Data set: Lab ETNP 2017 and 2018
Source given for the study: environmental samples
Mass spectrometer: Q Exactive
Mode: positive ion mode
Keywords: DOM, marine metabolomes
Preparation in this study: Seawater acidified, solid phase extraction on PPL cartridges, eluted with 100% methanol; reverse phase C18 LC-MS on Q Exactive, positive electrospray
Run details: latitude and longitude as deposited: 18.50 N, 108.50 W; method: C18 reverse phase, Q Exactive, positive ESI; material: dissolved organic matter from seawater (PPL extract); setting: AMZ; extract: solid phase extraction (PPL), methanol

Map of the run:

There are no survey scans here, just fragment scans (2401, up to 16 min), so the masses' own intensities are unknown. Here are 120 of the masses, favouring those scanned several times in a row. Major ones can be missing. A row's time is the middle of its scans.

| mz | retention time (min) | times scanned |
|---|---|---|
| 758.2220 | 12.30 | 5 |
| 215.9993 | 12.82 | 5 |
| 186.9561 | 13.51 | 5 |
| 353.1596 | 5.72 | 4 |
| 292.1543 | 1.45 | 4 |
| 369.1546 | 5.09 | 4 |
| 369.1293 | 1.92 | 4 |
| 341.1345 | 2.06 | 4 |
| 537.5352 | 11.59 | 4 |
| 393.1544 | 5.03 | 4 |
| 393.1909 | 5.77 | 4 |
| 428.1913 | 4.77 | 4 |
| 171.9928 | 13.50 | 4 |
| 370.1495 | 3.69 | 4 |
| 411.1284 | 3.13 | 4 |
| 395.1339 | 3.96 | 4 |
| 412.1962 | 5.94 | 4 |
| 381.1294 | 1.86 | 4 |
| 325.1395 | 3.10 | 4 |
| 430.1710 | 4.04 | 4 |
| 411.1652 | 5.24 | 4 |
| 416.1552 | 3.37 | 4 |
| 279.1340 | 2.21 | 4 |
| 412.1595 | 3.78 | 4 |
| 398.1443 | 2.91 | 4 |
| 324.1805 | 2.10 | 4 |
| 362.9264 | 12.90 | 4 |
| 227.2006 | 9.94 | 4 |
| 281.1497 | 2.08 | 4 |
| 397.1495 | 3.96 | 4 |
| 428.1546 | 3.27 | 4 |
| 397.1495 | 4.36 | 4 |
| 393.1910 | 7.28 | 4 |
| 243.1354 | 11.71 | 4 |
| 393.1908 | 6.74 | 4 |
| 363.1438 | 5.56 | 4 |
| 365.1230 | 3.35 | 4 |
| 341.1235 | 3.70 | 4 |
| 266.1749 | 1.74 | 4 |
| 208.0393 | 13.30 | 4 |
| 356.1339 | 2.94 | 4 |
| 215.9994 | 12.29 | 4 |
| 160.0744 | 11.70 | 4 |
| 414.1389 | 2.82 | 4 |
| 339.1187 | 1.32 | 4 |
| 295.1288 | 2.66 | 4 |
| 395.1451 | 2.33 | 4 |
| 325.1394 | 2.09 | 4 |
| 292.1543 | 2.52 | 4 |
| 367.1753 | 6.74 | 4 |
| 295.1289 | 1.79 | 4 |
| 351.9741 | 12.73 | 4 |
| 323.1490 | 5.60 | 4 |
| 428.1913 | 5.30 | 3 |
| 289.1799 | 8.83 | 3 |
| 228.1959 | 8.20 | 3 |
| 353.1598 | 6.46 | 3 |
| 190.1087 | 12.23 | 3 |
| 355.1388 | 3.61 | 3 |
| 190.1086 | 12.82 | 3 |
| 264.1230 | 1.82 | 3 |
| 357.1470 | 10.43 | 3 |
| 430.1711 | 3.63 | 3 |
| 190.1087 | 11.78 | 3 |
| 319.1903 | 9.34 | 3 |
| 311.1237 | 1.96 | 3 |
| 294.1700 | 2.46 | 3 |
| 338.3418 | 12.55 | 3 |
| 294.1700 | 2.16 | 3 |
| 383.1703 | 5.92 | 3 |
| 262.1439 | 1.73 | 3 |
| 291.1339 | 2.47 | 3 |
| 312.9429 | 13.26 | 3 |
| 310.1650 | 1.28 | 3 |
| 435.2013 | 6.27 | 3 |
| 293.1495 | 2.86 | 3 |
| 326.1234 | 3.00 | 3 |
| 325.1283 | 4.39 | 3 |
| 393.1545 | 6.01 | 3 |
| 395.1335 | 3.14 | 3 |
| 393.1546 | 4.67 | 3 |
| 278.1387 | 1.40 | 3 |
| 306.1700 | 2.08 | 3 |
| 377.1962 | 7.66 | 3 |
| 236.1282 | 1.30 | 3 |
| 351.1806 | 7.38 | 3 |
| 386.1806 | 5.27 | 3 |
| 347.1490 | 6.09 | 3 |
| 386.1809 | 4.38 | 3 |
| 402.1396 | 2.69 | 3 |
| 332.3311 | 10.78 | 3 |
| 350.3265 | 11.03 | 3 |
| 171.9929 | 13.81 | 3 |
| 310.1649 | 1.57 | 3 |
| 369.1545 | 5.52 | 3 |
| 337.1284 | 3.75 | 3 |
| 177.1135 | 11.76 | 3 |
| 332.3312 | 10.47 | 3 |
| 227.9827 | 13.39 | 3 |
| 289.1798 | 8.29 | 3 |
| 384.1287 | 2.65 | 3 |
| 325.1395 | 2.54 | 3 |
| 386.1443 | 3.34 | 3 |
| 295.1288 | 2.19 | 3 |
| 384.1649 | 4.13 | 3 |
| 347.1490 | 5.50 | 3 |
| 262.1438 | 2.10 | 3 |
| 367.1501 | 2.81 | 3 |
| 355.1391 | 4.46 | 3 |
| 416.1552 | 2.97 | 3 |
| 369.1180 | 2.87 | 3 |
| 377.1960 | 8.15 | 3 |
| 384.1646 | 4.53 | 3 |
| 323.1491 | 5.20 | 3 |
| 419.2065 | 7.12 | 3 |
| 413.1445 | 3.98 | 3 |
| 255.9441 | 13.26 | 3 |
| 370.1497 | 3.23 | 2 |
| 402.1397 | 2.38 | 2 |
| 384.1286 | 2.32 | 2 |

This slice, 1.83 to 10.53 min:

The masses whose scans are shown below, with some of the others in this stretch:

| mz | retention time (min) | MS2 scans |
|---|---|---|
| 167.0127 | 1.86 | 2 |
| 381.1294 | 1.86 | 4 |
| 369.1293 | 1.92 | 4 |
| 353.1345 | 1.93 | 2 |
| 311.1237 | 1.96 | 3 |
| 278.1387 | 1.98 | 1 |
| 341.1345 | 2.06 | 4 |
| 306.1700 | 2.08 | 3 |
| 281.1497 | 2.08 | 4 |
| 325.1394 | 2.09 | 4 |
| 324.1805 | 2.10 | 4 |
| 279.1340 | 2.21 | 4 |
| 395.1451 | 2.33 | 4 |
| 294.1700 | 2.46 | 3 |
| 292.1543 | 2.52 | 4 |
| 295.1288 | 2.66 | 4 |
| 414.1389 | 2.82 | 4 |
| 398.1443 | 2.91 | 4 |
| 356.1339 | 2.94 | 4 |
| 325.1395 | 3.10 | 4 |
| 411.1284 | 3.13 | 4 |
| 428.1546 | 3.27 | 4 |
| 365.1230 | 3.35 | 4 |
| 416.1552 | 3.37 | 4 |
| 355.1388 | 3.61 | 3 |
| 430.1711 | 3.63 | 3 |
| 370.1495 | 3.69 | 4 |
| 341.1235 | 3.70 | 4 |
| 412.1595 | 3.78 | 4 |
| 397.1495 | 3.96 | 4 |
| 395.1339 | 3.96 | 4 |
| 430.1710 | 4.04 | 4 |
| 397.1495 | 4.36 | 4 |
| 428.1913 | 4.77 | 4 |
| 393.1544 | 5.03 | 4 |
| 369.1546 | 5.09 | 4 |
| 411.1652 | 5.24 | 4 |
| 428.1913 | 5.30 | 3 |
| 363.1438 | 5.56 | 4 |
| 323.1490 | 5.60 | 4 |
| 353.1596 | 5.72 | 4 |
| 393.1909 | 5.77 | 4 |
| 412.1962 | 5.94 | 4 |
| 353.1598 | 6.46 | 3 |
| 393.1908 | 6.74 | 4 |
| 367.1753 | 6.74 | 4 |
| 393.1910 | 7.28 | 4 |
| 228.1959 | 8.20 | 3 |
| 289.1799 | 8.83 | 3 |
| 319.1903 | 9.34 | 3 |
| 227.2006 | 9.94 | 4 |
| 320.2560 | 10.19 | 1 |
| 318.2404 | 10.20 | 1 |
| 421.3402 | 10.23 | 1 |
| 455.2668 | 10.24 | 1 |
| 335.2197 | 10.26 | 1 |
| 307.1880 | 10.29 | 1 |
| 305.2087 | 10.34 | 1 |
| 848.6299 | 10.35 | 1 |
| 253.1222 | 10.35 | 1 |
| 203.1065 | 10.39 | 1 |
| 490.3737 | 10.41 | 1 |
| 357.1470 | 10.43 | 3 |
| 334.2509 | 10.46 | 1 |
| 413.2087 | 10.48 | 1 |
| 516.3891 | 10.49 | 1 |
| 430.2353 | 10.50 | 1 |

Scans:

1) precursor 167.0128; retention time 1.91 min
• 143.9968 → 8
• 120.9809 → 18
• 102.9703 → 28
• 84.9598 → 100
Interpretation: Likely inorganic or metal-containing ion. Confidence 0.80.

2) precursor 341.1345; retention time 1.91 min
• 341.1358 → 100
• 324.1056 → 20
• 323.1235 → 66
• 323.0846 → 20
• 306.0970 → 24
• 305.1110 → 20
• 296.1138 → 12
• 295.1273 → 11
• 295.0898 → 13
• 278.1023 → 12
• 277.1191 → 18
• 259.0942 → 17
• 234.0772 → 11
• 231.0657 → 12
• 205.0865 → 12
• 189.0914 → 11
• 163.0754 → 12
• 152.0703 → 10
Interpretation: The ion is C15H21N2O7+. A better scan would help confirm this. Confidence 0.98.
Assigned peaks: 341.1358: precursor; 323.1235: C15H19N2O6+ loss of H2O; 306.0970: C15H16NO6+ loss of H2O + NH3; 296.1138: C14H18NO6+ loss of CH3NO; 278.1023: C14H16NO5+ loss of CH5NO2; 277.1191: C14H17N2O4+ loss of CH2O2 + H2O; 231.0657: C13H11O4+; 205.0865: C12H13O3+; 189.0914: C12H13O2+; 163.0754: C10H11O2+; 152.0703: C8H10NO2+

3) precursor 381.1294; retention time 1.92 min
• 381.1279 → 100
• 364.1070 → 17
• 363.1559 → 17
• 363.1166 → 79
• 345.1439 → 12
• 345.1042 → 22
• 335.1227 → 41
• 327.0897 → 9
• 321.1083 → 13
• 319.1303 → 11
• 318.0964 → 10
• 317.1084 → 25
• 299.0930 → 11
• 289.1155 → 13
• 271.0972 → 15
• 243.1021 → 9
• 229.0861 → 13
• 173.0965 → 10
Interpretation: Ion formula probably C17H21N2O8+. A better scan would help confirm this.

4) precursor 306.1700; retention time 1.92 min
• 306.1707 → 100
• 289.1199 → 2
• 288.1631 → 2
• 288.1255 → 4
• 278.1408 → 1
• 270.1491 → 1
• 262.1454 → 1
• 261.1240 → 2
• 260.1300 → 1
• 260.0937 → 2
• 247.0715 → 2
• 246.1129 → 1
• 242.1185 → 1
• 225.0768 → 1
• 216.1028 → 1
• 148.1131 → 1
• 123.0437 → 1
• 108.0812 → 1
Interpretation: C17H24NO4+; most likely C17H23NO4 as [M+H]+. No structure assigned.

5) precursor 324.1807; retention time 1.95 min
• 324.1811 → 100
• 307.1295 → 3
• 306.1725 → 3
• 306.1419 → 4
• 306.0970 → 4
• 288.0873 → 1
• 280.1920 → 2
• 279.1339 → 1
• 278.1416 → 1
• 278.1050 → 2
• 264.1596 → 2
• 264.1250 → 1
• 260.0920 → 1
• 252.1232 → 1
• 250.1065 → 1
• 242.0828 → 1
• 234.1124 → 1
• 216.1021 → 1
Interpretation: Ion formula probably C17H26NO5+. A better scan would help confirm this.

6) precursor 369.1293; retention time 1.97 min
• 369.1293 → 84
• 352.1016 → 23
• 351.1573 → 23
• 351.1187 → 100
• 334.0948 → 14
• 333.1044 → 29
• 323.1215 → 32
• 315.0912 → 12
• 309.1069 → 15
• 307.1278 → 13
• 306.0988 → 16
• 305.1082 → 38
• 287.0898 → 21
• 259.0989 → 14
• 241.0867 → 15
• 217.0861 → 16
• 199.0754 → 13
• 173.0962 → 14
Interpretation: The ion is C16H21N2O8+.

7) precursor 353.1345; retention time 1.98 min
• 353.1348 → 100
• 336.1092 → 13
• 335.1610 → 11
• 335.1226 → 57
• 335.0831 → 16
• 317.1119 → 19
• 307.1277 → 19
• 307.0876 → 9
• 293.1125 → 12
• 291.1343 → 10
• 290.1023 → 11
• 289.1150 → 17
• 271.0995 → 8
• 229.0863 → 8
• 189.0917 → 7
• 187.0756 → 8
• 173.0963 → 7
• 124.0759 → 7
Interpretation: Ion formula probably C16H21N2O7+.

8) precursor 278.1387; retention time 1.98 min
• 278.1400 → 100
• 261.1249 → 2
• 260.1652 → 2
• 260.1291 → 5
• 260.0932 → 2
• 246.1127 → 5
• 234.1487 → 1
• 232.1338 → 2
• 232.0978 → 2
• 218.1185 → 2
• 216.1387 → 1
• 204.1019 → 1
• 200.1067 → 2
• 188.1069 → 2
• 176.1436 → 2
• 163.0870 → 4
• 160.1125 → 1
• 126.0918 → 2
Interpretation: C15H20NO4+; most likely C15H19NO4 as [M+H]+. No structure assigned. Confidence 0.79.
Assigned peaks: 278.1400: precursor; 260.1291: C15H18NO3+ loss of H2O; 246.1127: C14H16NO3+ loss of CH4O; 234.1487: C14H20NO2+ loss of CO2; 232.1338: C14H18NO2+ loss of CH2O2; 232.0978: C13H14NO3+ loss of C2H6O; 218.1185: C13H16NO2+ loss of C2H4O2; 216.1387: C14H18NO+ loss of CH2O3; 204.1019: C12H14NO2+ loss of C3H6O2; 200.1067: C13H14NO+ loss of C2H6O3; 188.1069: C12H14NO+ loss of C3H6O3; 176.1436: C12H18N+; 160.1125: C11H14N+; 126.0918: C7H12NO+

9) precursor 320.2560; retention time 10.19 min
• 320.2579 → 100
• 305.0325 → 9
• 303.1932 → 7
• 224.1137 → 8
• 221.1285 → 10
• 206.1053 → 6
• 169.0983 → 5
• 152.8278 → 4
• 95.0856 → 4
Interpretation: Ion formula probably C18H35NNaO2+. Another ion of the same compound would help confirm this.

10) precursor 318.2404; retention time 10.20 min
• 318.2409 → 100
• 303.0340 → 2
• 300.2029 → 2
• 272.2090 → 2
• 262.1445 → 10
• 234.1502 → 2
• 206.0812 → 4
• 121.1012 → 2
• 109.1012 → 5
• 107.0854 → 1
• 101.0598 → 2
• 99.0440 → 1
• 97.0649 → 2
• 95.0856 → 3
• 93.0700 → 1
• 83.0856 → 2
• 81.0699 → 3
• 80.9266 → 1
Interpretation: The ion is C18H33NNaO2+. Another ion of the same compound would help confirm this.

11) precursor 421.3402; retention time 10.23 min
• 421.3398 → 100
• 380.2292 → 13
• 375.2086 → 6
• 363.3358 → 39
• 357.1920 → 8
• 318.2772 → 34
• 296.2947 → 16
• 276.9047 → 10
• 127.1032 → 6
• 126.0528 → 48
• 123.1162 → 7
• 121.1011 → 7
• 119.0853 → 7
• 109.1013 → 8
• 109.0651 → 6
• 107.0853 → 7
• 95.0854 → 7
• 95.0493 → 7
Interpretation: [M+Na]+ of C23H46N2O3; probably pendecamaine, CCCCCCCCCCCCCCCC(=O)NCCC[N+](C)(C)CC(=O)[O-] or a near isomer. Confidence 0.74.
Assigned peaks: 421.3398: precursor; 363.3358: C21H44N2NaO+ loss of C2H2O2; 318.2772: C19H37NNaO+; 296.2947: C19H38NO+; 126.0528: C4H9NNaO2+; 123.1162: C9H15+; 121.1011: C9H13+; 119.0853: C9H11+; 109.1013: C8H13+; 109.0651: C7H9O+; 107.0853: C8H11+; 95.0854: C7H11+; 95.0493: C6H7O+

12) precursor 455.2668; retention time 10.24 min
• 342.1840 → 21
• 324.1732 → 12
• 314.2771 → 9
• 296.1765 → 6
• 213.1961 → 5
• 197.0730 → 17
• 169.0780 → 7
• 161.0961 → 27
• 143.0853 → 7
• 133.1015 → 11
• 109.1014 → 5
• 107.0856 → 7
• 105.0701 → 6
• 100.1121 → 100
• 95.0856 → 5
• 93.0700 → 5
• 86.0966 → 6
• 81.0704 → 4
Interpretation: Fragments with one fitting formula: 143.0853 C11H11+, 133.1015 C10H13+, 107.0856 C8H11+, 105.0701 C8H9+, 100.1121 C6H14N+, 95.0856 C7H11+, 86.0966 C5H12N+. No confident formula. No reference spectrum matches.

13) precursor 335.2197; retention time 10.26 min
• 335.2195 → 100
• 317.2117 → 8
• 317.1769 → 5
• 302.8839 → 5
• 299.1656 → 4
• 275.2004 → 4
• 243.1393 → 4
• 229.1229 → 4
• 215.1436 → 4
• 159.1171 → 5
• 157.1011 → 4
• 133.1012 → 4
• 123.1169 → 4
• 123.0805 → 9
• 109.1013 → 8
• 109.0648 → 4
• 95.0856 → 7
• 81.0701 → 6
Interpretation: Ion formula probably C18H32NaO4+. A better scan would help confirm this. Confidence 0.76.
Assigned peaks: 335.2195: precursor; 275.2004: C18H27O2+; 215.1436: C15H19O+; 159.1171: C12H15+; 157.1011: C12H13+; 133.1012: C10H13+; 123.1169: C9H15+; 123.0805: C8H11O+; 109.1013: C8H13+; 109.0648: C7H9O+; 95.0856: C7H11+; 81.0701: C6H9+

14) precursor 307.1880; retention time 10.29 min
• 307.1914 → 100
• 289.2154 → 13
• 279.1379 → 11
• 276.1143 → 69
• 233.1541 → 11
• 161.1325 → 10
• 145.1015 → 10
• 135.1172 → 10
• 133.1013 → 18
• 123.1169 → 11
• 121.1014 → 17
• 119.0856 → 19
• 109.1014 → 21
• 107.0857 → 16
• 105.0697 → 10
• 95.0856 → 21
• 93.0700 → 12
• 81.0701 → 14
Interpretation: Fragments with one fitting formula: 135.1172 C10H15+, 123.1169 C9H15+, 121.1014 C9H13+, 109.1014 C8H13+, 107.0857 C8H11+, 105.0697 C8H9+, 95.0856 C7H11+, 93.0700 C7H9+, 81.0701 C6H9+. No confident formula. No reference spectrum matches.

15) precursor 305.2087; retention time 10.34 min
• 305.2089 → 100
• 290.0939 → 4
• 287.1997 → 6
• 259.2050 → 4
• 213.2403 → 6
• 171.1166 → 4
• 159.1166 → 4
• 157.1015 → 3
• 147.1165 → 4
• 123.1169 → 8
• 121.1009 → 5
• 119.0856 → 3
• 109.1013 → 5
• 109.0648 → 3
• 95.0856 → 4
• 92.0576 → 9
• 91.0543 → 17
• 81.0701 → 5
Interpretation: Fragments with one fitting formula: 123.1169 C9H15+, 121.1009 C9H13+, 109.1013 C8H13+, 109.0648 C7H9O+, 95.0856 C7H11+, 91.0543 C7H7+, 81.0701 C6H9+. Often a marker: 91.0543 (benzyl or tropylium); isomers are possible. No confident formula. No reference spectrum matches.

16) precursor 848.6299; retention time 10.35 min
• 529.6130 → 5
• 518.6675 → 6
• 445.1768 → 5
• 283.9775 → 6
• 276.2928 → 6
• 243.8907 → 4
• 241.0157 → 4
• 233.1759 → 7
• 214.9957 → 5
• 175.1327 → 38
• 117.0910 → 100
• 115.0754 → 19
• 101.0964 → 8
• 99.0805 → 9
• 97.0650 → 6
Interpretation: [M+NH4]+ of C42H86O15, probably CC(O)COC(C)COC(C)COC(C)COC(C)COC(C)COC(C)COC(C)COC(C)COC(C)COC(C)COC(C)COC(C)COC(C)CO. Confidence 0.76.
Chance of each structure for C42H86O15 [M+NH4]+: CC(O)COC(C)COC(C)COC(C)COC(C)COC(C)COC(C)COC(C)COC(C)COC(C)COC(C)COC(C)COC(C)COC(C)CO (76%); not listed (24%)
Assigned peaks: 175.1327: C9H19O3+; 117.0910: C6H13O2+; 115.0754: C6H11O2+; 101.0964: C6H13O+; 99.0805: C6H11O+; 97.0650: C6H9O+

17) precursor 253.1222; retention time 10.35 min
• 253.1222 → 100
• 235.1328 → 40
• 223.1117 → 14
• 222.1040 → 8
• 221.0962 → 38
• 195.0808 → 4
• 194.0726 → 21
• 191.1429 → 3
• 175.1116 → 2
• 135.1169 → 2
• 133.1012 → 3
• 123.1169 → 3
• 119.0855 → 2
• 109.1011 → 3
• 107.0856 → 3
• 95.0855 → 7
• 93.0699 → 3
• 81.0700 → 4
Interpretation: The ion is C17H17O2+. Confidence 0.91.
Assigned peaks: 253.1222: precursor; 223.1117: C16H15O+ loss of CH2O; 222.1040: C16H14O+•; 221.0962: C16H13O+ loss of CH4O; 195.0808: C14H11O+ loss of C3H6O; 194.0726: C14H10O+•; 133.1012: C10H13+; 119.0855: C9H11+; 107.0856: C8H11+; 95.0855: C7H11+; 93.0699: C7H9+; 81.0700: C6H9+

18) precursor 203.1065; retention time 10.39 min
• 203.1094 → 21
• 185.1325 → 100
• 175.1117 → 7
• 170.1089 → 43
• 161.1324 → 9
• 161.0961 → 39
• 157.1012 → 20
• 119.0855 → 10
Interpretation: The ion is C13H15O2+.

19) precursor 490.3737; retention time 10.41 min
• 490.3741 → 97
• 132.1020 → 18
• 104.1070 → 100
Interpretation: [M+H]+ of C26H51NO7; probably LDGCC 16:0, CCCCCCCCCCCCCCCC(=O)OCC(O)COC(OCC[N+](C)(C)C)C(=O)[O-] or a near isomer. Confidence 0.84.
Assigned peaks: 490.3741: precursor; 132.1020: C6H14NO2+; 104.1070: C5H14NO+

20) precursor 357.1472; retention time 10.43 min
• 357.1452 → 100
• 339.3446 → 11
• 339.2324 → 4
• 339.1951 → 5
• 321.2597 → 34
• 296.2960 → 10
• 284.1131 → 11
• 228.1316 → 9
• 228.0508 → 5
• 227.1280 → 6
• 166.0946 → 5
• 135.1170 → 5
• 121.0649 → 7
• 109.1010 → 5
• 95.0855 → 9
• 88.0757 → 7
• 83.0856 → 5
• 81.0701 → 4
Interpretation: Fragments with one fitting formula: 135.1170 C10H15+, 121.0649 C8H9O+, 109.1010 C8H13+, 95.0855 C7H11+, 88.0757 C4H10NO+, 83.0856 C6H11+, 81.0701 C6H9+. No confident formula. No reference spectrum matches.

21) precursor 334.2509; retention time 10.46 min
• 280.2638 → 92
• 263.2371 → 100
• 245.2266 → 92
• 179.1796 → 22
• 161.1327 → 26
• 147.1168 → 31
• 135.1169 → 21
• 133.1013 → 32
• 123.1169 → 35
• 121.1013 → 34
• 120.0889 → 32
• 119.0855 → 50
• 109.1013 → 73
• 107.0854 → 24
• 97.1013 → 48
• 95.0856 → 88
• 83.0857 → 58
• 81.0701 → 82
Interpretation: Fragments with one fitting formula: 161.1327 C12H17+, 147.1168 C11H15+, 135.1169 C10H15+, 133.1013 C10H13+, 123.1169 C9H15+, 121.1013 C9H13+, 119.0855 C9H11+, 109.1013 C8H13+, 107.0854 C8H11+, 97.1013 C7H13+, 95.0856 C7H11+, 83.0857 C6H11+, 81.0701 C6H9+. No confident formula. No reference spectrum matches.

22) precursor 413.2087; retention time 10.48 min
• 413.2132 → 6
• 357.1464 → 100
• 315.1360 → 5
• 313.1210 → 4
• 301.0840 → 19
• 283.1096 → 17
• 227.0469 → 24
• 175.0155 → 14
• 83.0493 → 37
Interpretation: Ion formula probably C21H34O6P+. Confidence 0.53.
Assigned peaks: 413.2132: precursor; 357.1464: C17H26O6P+ loss of C4H8; 315.1360: C15H24O5P+ loss of C6H10O; 313.1210: C15H22O5P+; 301.0840: C13H18O6P+; 283.1096: C14H20O4P+; 227.0469: C10H12O4P+; 175.0155: C6H8O4P+; 83.0493: C5H7O+

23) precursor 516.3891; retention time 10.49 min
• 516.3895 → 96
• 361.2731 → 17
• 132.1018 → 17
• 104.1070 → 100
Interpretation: Tentatively LDGCC 18:1, CCCCCCCCC=CCCCCCCCC(=O)OCC(O)COC(OCC[N+](C)(C)C)C(=O)[O-] or a related isomer (C28H53NO7, [M+H]+). Confidence 0.62.
Assigned peaks: 516.3895: precursor; 132.1018: C6H14NO2+; 104.1070: C5H14NO+

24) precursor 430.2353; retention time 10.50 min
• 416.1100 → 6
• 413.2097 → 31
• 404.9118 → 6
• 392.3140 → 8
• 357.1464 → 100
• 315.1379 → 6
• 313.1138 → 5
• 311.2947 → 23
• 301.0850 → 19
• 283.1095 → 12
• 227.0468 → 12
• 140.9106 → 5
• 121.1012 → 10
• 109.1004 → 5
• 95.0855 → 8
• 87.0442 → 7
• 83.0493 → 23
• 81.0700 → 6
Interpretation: Ion formula probably C21H37NO6P+. Confidence 0.55.
Assigned peaks: 413.2097: C21H34O6P+ loss of NH3; 357.1464: C17H26O6P+ loss of C4H11N; 283.1095: C14H20O4P+; 227.0468: C10H12O4P+; 121.1012: C9H13+; 109.1004: C8H13+; 95.0855: C7H11+; 87.0442: C4H7O2+; 83.0493: C5H7O+; 81.0700: C6H9+

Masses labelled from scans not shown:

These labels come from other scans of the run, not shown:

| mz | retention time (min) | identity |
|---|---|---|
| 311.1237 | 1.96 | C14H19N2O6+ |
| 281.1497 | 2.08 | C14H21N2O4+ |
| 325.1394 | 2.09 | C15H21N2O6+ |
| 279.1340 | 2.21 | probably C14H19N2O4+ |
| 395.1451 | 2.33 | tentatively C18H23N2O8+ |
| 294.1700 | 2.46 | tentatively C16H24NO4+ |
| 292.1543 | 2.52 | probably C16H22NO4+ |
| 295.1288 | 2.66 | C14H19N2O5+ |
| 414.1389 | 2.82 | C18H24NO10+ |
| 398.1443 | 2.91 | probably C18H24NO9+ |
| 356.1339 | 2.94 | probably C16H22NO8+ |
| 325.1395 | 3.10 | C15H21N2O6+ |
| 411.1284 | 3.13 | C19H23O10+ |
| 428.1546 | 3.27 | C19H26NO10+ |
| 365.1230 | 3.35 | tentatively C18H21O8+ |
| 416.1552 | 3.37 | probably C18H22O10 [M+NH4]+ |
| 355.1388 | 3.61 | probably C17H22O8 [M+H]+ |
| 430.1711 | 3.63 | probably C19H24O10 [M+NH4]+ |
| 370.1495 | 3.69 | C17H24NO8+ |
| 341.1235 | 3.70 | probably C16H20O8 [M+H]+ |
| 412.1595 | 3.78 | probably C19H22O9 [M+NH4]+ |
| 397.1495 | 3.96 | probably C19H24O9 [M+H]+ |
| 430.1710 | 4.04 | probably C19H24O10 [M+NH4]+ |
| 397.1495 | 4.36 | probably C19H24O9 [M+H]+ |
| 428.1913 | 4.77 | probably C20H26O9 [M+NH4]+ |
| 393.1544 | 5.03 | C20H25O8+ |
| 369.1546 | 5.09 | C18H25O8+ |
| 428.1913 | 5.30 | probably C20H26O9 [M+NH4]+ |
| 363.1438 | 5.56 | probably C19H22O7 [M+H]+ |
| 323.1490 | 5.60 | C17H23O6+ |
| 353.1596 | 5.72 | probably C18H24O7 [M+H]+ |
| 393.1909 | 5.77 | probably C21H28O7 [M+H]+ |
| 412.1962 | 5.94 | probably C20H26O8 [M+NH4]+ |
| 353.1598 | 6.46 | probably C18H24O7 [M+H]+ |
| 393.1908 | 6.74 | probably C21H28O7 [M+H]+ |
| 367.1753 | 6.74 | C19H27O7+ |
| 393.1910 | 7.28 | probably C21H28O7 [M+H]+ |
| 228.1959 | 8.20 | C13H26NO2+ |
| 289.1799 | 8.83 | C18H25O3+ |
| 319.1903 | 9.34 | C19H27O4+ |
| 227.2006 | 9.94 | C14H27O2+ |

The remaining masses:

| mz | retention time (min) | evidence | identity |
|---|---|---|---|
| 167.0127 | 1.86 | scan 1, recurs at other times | probably an inorganic or metal-containing ion (perhaps background, or a peak's tail) |
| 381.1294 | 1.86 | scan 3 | tentatively C17H21N2O8+ |
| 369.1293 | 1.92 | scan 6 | probably C16H21N2O8+ |
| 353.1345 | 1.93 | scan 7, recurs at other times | tentatively C16H21N2O7+ (perhaps background, or a peak's tail) |
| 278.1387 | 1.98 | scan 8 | probably C15H19NO4 [M+H]+ |
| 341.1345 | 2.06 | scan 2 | probably C15H21N2O7+ |
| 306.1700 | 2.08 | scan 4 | probably C17H23NO4 [M+H]+ |
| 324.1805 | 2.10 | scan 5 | tentatively C17H26NO5+ |
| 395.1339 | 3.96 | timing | probably [M+H-H2O]+ of the molecule that gives 430.1710 (C19H24O10) |
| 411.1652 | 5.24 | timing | probably [M+H]+ of the molecule that gives 428.1913 (C20H26O9) |
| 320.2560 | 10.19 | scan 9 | tentatively C18H35NNaO2+ |
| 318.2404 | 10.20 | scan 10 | probably C18H33NNaO2+ |
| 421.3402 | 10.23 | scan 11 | likely pendecamaine or an isomer, C23H46N2O3 [M+Na]+, usually a lab contaminant |
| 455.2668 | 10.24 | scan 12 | no label |
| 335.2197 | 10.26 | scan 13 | tentatively C18H32NaO4+ |
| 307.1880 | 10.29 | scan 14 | no label |
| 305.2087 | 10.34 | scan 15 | no label |
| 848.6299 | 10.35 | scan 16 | likely CC(O)COC(C)COC(C)COC(C)COC(C)COC(C)COC(C)COC(C)COC(C)COC(C)COC(C)COC(C)COC(C)COC(C)CO, C42H86O15 [M+NH4]+, usually a lab contaminant |
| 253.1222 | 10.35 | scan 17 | C17H17O2+ |
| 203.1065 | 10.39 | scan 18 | probably C13H15O2+ |
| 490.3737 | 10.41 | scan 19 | likely LDGCC 16:0 or an isomer, C26H51NO7 [M+H]+ |
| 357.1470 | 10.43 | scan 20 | no label |
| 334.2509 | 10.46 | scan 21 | no label |
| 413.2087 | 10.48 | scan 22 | tentatively C21H34O6P+ |
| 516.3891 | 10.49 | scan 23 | tentatively LDGCC 18:1 or an isomer, C28H53NO7 [M+H]+ |
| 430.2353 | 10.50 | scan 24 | tentatively C21H37NO6P+ |

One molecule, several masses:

- At 4.04 min, 2 masses probably come from one molecule, C19H24O10: 430.1710 [M+NH4]+ and 395.1339 [M+H-H2O]+.
- At 5.30 min, 2 masses probably come from one molecule, C20H26O9: 428.1913 [M+NH4]+ and 411.1652 [M+H]+.